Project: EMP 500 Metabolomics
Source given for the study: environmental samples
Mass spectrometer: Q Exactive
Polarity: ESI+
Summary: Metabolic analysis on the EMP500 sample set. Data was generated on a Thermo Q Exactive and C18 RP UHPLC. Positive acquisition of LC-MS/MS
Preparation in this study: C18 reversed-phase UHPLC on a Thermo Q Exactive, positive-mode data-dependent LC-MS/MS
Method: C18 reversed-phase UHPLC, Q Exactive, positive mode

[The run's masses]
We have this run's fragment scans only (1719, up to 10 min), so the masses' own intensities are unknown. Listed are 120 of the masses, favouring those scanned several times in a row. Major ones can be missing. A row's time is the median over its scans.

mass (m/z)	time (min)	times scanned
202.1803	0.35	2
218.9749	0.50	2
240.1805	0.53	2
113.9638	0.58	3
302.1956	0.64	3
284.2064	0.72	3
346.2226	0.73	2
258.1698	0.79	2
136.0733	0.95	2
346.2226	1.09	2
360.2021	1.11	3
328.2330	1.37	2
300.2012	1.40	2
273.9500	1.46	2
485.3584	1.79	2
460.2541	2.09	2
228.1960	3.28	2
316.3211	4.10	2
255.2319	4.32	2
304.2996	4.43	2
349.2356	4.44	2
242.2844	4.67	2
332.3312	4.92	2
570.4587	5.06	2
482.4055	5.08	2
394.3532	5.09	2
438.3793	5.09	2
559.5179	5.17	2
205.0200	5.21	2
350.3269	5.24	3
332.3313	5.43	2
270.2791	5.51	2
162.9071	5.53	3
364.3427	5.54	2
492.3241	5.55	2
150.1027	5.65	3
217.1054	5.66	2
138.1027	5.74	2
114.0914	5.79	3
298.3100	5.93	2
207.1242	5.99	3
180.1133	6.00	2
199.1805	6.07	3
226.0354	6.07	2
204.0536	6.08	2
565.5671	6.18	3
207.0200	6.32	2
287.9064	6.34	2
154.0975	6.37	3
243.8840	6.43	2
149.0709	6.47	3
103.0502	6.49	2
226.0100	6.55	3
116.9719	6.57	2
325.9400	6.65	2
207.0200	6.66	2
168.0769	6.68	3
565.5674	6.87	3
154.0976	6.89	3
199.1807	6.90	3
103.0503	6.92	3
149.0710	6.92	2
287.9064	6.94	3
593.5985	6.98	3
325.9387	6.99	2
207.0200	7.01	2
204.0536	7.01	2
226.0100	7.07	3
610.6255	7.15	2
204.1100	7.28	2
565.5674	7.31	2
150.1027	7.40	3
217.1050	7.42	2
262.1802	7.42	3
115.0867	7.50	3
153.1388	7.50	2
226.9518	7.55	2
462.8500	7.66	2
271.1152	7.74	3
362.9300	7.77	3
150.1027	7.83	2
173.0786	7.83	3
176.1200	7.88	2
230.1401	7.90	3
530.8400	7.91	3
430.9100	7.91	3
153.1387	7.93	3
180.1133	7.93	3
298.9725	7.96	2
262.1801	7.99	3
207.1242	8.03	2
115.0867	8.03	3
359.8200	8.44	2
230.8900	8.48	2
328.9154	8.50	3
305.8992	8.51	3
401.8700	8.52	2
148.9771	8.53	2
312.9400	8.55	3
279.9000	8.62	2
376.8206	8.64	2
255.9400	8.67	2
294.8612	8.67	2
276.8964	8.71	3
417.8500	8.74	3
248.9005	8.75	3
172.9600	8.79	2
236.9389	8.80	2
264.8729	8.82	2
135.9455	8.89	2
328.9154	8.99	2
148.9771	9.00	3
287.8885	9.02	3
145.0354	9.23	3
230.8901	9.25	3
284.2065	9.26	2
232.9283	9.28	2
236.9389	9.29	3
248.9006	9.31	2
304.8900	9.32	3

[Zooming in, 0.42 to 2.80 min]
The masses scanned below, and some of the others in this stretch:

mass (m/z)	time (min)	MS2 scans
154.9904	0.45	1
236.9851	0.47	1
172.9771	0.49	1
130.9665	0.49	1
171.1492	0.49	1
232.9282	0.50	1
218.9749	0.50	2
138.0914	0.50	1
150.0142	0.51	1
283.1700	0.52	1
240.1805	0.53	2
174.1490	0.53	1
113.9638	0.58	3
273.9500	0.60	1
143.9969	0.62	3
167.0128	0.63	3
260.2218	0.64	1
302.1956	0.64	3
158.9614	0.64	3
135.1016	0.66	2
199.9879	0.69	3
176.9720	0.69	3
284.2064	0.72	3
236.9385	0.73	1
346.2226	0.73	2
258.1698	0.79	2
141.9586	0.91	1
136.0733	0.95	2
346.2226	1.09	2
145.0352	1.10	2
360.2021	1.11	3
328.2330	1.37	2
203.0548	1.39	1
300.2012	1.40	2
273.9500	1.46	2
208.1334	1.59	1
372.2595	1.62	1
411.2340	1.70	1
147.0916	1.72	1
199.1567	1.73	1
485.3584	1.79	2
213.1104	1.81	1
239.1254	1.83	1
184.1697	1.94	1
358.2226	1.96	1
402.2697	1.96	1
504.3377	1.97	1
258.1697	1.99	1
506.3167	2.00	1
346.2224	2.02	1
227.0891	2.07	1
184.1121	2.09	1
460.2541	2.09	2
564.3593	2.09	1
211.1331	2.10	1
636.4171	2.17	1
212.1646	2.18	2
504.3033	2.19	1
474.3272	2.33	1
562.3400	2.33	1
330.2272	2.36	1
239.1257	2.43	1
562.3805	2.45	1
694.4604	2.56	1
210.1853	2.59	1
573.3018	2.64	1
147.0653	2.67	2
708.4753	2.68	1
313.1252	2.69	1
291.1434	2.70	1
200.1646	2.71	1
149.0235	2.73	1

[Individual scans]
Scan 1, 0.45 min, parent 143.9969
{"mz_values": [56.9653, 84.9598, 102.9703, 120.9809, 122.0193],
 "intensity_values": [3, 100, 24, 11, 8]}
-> Reads as inorganic or metal-containing ion.

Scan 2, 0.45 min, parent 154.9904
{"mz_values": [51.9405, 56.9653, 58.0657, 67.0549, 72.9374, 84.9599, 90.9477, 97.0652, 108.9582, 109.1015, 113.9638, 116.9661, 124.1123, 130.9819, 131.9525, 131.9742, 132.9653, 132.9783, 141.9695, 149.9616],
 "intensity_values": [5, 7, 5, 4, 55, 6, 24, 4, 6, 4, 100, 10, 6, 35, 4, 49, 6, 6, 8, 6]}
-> Reads as inorganic or metal-containing ion.

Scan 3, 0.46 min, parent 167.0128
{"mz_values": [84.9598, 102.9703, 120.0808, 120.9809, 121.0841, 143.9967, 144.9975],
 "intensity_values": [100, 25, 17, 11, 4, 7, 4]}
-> Reads as calcium adduct ion (CaC5H7N2O2+).

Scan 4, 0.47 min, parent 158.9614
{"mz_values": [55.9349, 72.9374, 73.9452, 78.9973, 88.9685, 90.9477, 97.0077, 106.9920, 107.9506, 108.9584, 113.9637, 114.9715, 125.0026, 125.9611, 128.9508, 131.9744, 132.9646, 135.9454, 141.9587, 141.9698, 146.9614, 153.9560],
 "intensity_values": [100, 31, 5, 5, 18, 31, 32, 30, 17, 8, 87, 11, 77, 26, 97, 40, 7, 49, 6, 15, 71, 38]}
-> Reads as salt cluster ion.

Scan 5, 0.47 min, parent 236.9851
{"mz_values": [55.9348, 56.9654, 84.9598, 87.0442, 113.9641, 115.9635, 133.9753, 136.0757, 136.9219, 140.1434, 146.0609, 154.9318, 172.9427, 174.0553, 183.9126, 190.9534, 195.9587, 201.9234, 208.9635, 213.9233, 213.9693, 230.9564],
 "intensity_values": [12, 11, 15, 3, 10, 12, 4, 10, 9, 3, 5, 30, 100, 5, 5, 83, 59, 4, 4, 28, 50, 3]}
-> Reads as inorganic or metal-containing ion.

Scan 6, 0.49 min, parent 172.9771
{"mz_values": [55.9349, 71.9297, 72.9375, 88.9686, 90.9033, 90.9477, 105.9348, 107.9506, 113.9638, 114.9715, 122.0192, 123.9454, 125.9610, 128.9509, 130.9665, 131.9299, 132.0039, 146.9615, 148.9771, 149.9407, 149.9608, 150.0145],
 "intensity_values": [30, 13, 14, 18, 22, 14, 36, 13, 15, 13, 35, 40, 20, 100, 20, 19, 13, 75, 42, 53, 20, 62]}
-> Reads as inorganic or metal-containing ion.

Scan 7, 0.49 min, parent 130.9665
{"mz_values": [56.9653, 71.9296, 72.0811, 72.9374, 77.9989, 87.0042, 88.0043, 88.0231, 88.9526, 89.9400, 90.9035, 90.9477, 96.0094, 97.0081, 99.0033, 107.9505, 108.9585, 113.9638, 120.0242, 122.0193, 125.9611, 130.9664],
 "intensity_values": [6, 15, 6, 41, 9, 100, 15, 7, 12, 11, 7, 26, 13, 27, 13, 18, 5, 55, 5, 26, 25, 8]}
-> Reads as iron adduct ion (FeC2H5NO2+).

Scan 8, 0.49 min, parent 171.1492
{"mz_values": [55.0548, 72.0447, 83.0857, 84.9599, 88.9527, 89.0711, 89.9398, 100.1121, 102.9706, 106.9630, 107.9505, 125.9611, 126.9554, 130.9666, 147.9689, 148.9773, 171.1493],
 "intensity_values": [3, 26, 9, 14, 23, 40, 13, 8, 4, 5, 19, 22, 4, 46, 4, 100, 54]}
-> Best ion formula, uncertain: C9H19N2O+. Much of the strong signal is not assigned to this ion.

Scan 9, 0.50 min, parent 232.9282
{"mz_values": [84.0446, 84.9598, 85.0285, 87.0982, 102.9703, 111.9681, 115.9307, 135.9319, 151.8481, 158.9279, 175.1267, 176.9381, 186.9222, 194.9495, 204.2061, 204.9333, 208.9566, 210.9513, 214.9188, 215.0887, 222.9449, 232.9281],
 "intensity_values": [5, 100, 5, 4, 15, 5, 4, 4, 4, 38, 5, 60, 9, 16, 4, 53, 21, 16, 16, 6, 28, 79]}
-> Reads as inorganic or metal-containing ion.

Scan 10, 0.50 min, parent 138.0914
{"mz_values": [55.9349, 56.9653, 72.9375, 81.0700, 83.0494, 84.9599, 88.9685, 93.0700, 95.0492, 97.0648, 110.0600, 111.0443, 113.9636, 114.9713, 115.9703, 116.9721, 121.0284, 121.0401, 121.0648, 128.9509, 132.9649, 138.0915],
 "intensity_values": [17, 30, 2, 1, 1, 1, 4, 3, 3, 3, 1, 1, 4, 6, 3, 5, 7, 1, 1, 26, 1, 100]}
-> The ion is C8H12NO+. This scan alone may not settle the call.

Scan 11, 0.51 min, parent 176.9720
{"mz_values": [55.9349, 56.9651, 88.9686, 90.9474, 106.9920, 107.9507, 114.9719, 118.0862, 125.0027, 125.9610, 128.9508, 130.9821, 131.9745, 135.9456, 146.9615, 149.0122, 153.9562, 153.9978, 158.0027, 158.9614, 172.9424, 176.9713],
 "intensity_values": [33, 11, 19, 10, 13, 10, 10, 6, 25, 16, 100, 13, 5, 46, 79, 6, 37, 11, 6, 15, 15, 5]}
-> Reads as inorganic or metal-containing ion.

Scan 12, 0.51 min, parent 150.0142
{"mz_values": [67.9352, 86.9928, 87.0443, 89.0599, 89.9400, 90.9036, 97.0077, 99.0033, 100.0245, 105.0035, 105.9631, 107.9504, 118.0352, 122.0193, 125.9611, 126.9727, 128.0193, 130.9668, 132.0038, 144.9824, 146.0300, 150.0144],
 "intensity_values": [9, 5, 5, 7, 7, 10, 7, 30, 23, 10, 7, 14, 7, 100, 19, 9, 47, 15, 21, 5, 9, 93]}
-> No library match. No confident formula. Losses from the precursor: H2O to 132.0038, CO to 122.0193.

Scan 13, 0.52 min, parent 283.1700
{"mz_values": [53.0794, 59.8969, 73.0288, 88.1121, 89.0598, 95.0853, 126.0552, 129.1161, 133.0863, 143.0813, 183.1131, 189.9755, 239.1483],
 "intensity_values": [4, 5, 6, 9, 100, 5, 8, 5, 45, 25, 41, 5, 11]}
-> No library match. No confident formula. Fragments with one fitting formula: 133.0863 C6H13O3+, 95.0853 C7H11+, 89.0598 C4H9O2+, 88.1121 C5H14N+, 73.0288 C3H5O2+. Often a marker: 133.0863 (polyethylene glycol unit), 89.0598 (polyethylene glycol unit); isomers are possible.

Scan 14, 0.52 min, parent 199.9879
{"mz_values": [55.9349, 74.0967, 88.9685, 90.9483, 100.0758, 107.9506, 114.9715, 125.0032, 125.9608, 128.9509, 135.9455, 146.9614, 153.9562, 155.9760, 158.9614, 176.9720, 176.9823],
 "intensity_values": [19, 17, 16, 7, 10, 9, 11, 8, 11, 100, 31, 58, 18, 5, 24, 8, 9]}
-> Reads as inorganic or metal-containing ion.

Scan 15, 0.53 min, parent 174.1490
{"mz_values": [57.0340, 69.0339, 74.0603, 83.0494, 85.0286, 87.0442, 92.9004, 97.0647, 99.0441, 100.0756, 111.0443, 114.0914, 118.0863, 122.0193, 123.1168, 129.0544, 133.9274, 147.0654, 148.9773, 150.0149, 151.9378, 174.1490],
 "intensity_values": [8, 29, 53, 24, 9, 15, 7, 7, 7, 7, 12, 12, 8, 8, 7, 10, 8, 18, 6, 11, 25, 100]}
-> Likely CC1(C)CC(O)CC(C)(C)N1O or a close isomer (C9H19NO2, [M+H]+).
Candidates for C9H19NO2 [M+H]+, with the chance of each: CC1(C)CC(O)CC(C)(C)N1O (42%) | 1-methoxy-2,2,5,5-tetramethylpyrrolidin-3-ol, CON1C(C)(C)CC(O)C1(C)C (5%) | 3,3,7,7-tetramethyloxazepan-5-ol, CC1(C)CC(O)CC(C)(C)ON1 (3%) | something else (50%)

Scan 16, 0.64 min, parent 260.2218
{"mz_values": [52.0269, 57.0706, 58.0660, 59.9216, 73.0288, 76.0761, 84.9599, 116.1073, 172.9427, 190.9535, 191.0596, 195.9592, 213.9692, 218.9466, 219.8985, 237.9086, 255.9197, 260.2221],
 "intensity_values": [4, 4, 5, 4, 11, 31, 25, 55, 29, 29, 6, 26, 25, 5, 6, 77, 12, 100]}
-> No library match. No confident formula. Fragments with one fitting formula: 116.1073 C6H14NO+, 76.0761 C3H10NO+, 73.0288 C3H5O2+, 58.0660 C3H8N+, 57.0706 C4H9+.

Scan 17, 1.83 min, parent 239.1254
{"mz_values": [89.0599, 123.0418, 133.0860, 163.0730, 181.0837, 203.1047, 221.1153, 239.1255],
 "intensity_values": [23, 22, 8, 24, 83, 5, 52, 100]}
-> Ion C11H20NaO4+, likely [M+Na]+ of C11H20O4; structure open. This scan alone may not settle the call.

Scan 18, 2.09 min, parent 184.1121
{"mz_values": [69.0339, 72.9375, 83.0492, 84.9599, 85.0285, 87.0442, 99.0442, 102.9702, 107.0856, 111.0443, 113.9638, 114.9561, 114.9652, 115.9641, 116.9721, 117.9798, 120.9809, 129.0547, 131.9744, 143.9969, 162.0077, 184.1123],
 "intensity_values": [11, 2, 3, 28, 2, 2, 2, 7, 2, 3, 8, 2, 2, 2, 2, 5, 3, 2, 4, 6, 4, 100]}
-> Best ion formula, uncertain: C13H14N+. Possibly formed in the source.

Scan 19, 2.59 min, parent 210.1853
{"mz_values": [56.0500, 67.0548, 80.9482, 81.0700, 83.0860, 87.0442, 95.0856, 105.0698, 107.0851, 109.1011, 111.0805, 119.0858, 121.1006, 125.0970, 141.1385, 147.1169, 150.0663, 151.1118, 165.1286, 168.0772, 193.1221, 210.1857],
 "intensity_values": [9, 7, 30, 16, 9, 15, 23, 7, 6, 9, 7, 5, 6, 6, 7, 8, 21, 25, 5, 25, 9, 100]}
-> The ion is C13H24NO+. Another ion of the same compound would help confirm this.

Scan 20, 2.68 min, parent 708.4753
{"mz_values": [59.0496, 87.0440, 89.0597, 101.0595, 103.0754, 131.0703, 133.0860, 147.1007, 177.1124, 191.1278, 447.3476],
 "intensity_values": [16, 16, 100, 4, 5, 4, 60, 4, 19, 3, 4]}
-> Ion C32H70NO15+, likely [M+NH4]+ of C32H66O15; structure open. Likely class: Organooxygen compounds.

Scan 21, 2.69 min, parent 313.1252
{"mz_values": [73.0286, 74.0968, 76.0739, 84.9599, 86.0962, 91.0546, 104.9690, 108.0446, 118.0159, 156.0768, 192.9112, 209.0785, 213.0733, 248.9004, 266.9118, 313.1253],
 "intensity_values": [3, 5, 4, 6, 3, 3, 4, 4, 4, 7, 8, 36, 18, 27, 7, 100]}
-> The ion is C13H22NaO7+. This scan alone may not settle the call.

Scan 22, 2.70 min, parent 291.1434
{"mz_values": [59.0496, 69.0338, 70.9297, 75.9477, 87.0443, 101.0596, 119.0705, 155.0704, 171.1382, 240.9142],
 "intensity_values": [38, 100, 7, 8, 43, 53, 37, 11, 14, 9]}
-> Tentatively COC(=O)CC(C)OC(=O)CC(C)OC(=O)CC(C)O (C13H22O7, [M+H]+). Likely class: Carboxylic acids and derivatives.
Candidates for C13H22O7 [M+H]+, with the chance of each: COC(=O)CC(C)OC(=O)CC(C)OC(=O)CC(C)O (53%) | 3-[3-(4-hydroxybutanoyloxy)pentanoyloxy]butanoic acid, CCC(CC(=O)OC(C)CC(=O)O)OC(=O)CCCO (4%) | something else (43%)

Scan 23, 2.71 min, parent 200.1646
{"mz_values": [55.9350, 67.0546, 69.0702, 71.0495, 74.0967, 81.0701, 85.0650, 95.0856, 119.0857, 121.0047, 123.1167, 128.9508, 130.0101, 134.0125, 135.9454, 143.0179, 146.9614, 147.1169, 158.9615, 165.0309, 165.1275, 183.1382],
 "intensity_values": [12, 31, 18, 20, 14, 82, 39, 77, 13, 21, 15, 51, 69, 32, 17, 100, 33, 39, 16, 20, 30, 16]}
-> Best ion formula, uncertain: C11H22NO2+. Much of the strong signal is not assigned to this ion.

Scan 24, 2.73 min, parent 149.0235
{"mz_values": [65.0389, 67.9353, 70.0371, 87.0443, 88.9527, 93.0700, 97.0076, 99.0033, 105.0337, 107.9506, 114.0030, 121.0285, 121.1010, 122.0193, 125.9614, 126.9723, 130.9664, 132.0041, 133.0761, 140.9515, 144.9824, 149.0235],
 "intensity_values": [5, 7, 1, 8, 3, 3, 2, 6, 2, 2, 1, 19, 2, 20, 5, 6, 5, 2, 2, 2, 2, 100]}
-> The ion is C8H5O3+. This scan alone may not settle the call.

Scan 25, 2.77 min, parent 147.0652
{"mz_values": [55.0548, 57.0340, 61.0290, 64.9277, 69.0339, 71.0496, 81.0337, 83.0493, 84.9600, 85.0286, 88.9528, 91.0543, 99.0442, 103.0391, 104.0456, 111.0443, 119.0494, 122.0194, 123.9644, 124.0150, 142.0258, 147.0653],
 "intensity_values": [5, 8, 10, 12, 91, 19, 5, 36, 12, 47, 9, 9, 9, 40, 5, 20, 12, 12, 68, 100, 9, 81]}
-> The ion is C6H11O4+.
Candidates, with the chance of each: Isosorbide, OC1COC2C(O)COC12 as [M+H]+ (21%) | 1,5-anhydro-glucitol, OCC1OCC(O)C(O)C1O as [M+H-H2O]+ (8%) | Arabino-2-deoxyhexose, OCC1OC(O)CC(O)C1O as [M+H-H2O]+ (7%) | 2-[(1R)-1,2-dihydroxyethyl]oxolane-3,4-diol, OCC(O)C1OCC(O)C1O as [M+H-H2O]+ (5%) | 5-[(1R)-1,2-dihydroxyethyl]oxolane-2,4-diol, OCC(O)C1OC(O)CC1O as [M+H-H2O]+ (3%) | something else (56%)

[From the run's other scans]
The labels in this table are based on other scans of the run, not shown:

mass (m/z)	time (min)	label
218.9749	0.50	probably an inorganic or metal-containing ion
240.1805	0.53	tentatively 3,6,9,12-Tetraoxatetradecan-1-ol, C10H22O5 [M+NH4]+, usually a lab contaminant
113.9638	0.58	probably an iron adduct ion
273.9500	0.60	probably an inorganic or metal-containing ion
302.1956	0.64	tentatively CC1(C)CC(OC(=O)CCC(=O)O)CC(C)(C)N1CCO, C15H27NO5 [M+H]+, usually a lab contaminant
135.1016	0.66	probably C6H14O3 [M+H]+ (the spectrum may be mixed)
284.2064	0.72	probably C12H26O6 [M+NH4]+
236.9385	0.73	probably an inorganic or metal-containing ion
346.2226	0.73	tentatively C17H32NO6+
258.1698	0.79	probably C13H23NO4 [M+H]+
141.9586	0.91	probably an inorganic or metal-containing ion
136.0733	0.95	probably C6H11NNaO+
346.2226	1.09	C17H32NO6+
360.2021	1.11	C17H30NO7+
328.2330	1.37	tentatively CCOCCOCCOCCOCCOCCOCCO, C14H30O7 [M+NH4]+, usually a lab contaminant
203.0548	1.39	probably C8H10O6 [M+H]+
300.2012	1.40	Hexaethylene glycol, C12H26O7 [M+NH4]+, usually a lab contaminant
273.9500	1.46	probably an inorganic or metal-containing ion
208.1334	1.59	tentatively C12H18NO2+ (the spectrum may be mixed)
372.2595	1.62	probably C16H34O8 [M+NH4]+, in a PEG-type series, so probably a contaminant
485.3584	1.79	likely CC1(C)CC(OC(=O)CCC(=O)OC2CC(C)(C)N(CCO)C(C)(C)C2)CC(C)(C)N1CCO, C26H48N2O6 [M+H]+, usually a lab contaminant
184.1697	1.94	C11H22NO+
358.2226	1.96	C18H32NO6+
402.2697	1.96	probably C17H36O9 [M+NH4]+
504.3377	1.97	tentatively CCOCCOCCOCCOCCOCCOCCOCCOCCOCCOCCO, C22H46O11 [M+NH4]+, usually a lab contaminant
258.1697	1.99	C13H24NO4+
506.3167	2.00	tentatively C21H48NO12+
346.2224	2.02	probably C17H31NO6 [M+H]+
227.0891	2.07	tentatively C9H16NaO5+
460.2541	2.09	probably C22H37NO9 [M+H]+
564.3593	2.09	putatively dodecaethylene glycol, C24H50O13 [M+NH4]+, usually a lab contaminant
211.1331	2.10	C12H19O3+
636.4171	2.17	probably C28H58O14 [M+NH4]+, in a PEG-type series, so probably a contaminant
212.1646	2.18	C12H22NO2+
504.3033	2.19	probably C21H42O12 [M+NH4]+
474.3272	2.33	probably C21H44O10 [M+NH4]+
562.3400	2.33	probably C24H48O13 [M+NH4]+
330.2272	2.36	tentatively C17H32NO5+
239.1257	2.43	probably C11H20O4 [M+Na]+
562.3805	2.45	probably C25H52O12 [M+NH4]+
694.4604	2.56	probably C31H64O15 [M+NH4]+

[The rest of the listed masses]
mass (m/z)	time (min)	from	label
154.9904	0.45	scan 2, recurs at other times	probably an inorganic or metal-containing ion (perhaps background, or a peak's tail)
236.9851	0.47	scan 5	probably an inorganic or metal-containing ion
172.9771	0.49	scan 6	probably an inorganic or metal-containing ion
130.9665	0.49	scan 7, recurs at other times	probably an iron adduct ion (perhaps background, or a peak's tail)
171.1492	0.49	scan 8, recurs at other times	tentatively C9H19N2O+ (the spectrum may be mixed) (perhaps background, or a peak's tail)
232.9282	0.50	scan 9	probably an inorganic or metal-containing ion
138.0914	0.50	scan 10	probably C8H12NO+
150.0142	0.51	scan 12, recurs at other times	unknown (perhaps background, or a peak's tail)
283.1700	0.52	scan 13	unknown
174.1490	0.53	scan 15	likely CC1(C)CC(O)CC(C)(C)N1O or an isomer, C9H19NO2 [M+H]+
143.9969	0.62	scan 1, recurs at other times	probably an inorganic or metal-containing ion (perhaps background, or a peak's tail)
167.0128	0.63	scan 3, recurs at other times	probably a calcium adduct ion (perhaps background, or a peak's tail)
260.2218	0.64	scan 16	unknown
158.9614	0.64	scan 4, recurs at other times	probably a salt cluster ion (perhaps background, or a peak's tail)
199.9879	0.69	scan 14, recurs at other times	probably an inorganic or metal-containing ion (perhaps background, or a peak's tail)
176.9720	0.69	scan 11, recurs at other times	probably an inorganic or metal-containing ion (perhaps background, or a peak's tail)
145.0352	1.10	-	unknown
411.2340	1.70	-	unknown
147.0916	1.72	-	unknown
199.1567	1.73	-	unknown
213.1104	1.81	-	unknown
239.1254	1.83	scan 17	probably C11H20O4 [M+Na]+
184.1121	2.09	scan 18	tentatively C13H14N+
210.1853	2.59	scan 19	probably C13H24NO+
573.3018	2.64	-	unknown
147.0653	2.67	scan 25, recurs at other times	C6H11O4+ (perhaps background, or a peak's tail)
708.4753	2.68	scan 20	probably C32H66O15 [M+NH4]+
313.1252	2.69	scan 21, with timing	probably [M+Na]+ of the molecule that gives 291.1434 (tentatively COC(=O)CC(C)OC(=O)CC(C)OC(=O)CC(C)O)
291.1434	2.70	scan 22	tentatively COC(=O)CC(C)OC(=O)CC(C)OC(=O)CC(C)O, C13H22O7 [M+H]+
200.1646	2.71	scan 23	tentatively C11H22NO2+ (the spectrum may be mixed)
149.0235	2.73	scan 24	probably C8H5O3+

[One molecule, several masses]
- At 2.70 min, 2 masses probably come from one molecule, tentatively COC(=O)CC(C)OC(=O)CC(C)OC(=O)CC(C)O (C13H22O7): 291.1434 [M+H]+ and 313.1252 [M+Na]+.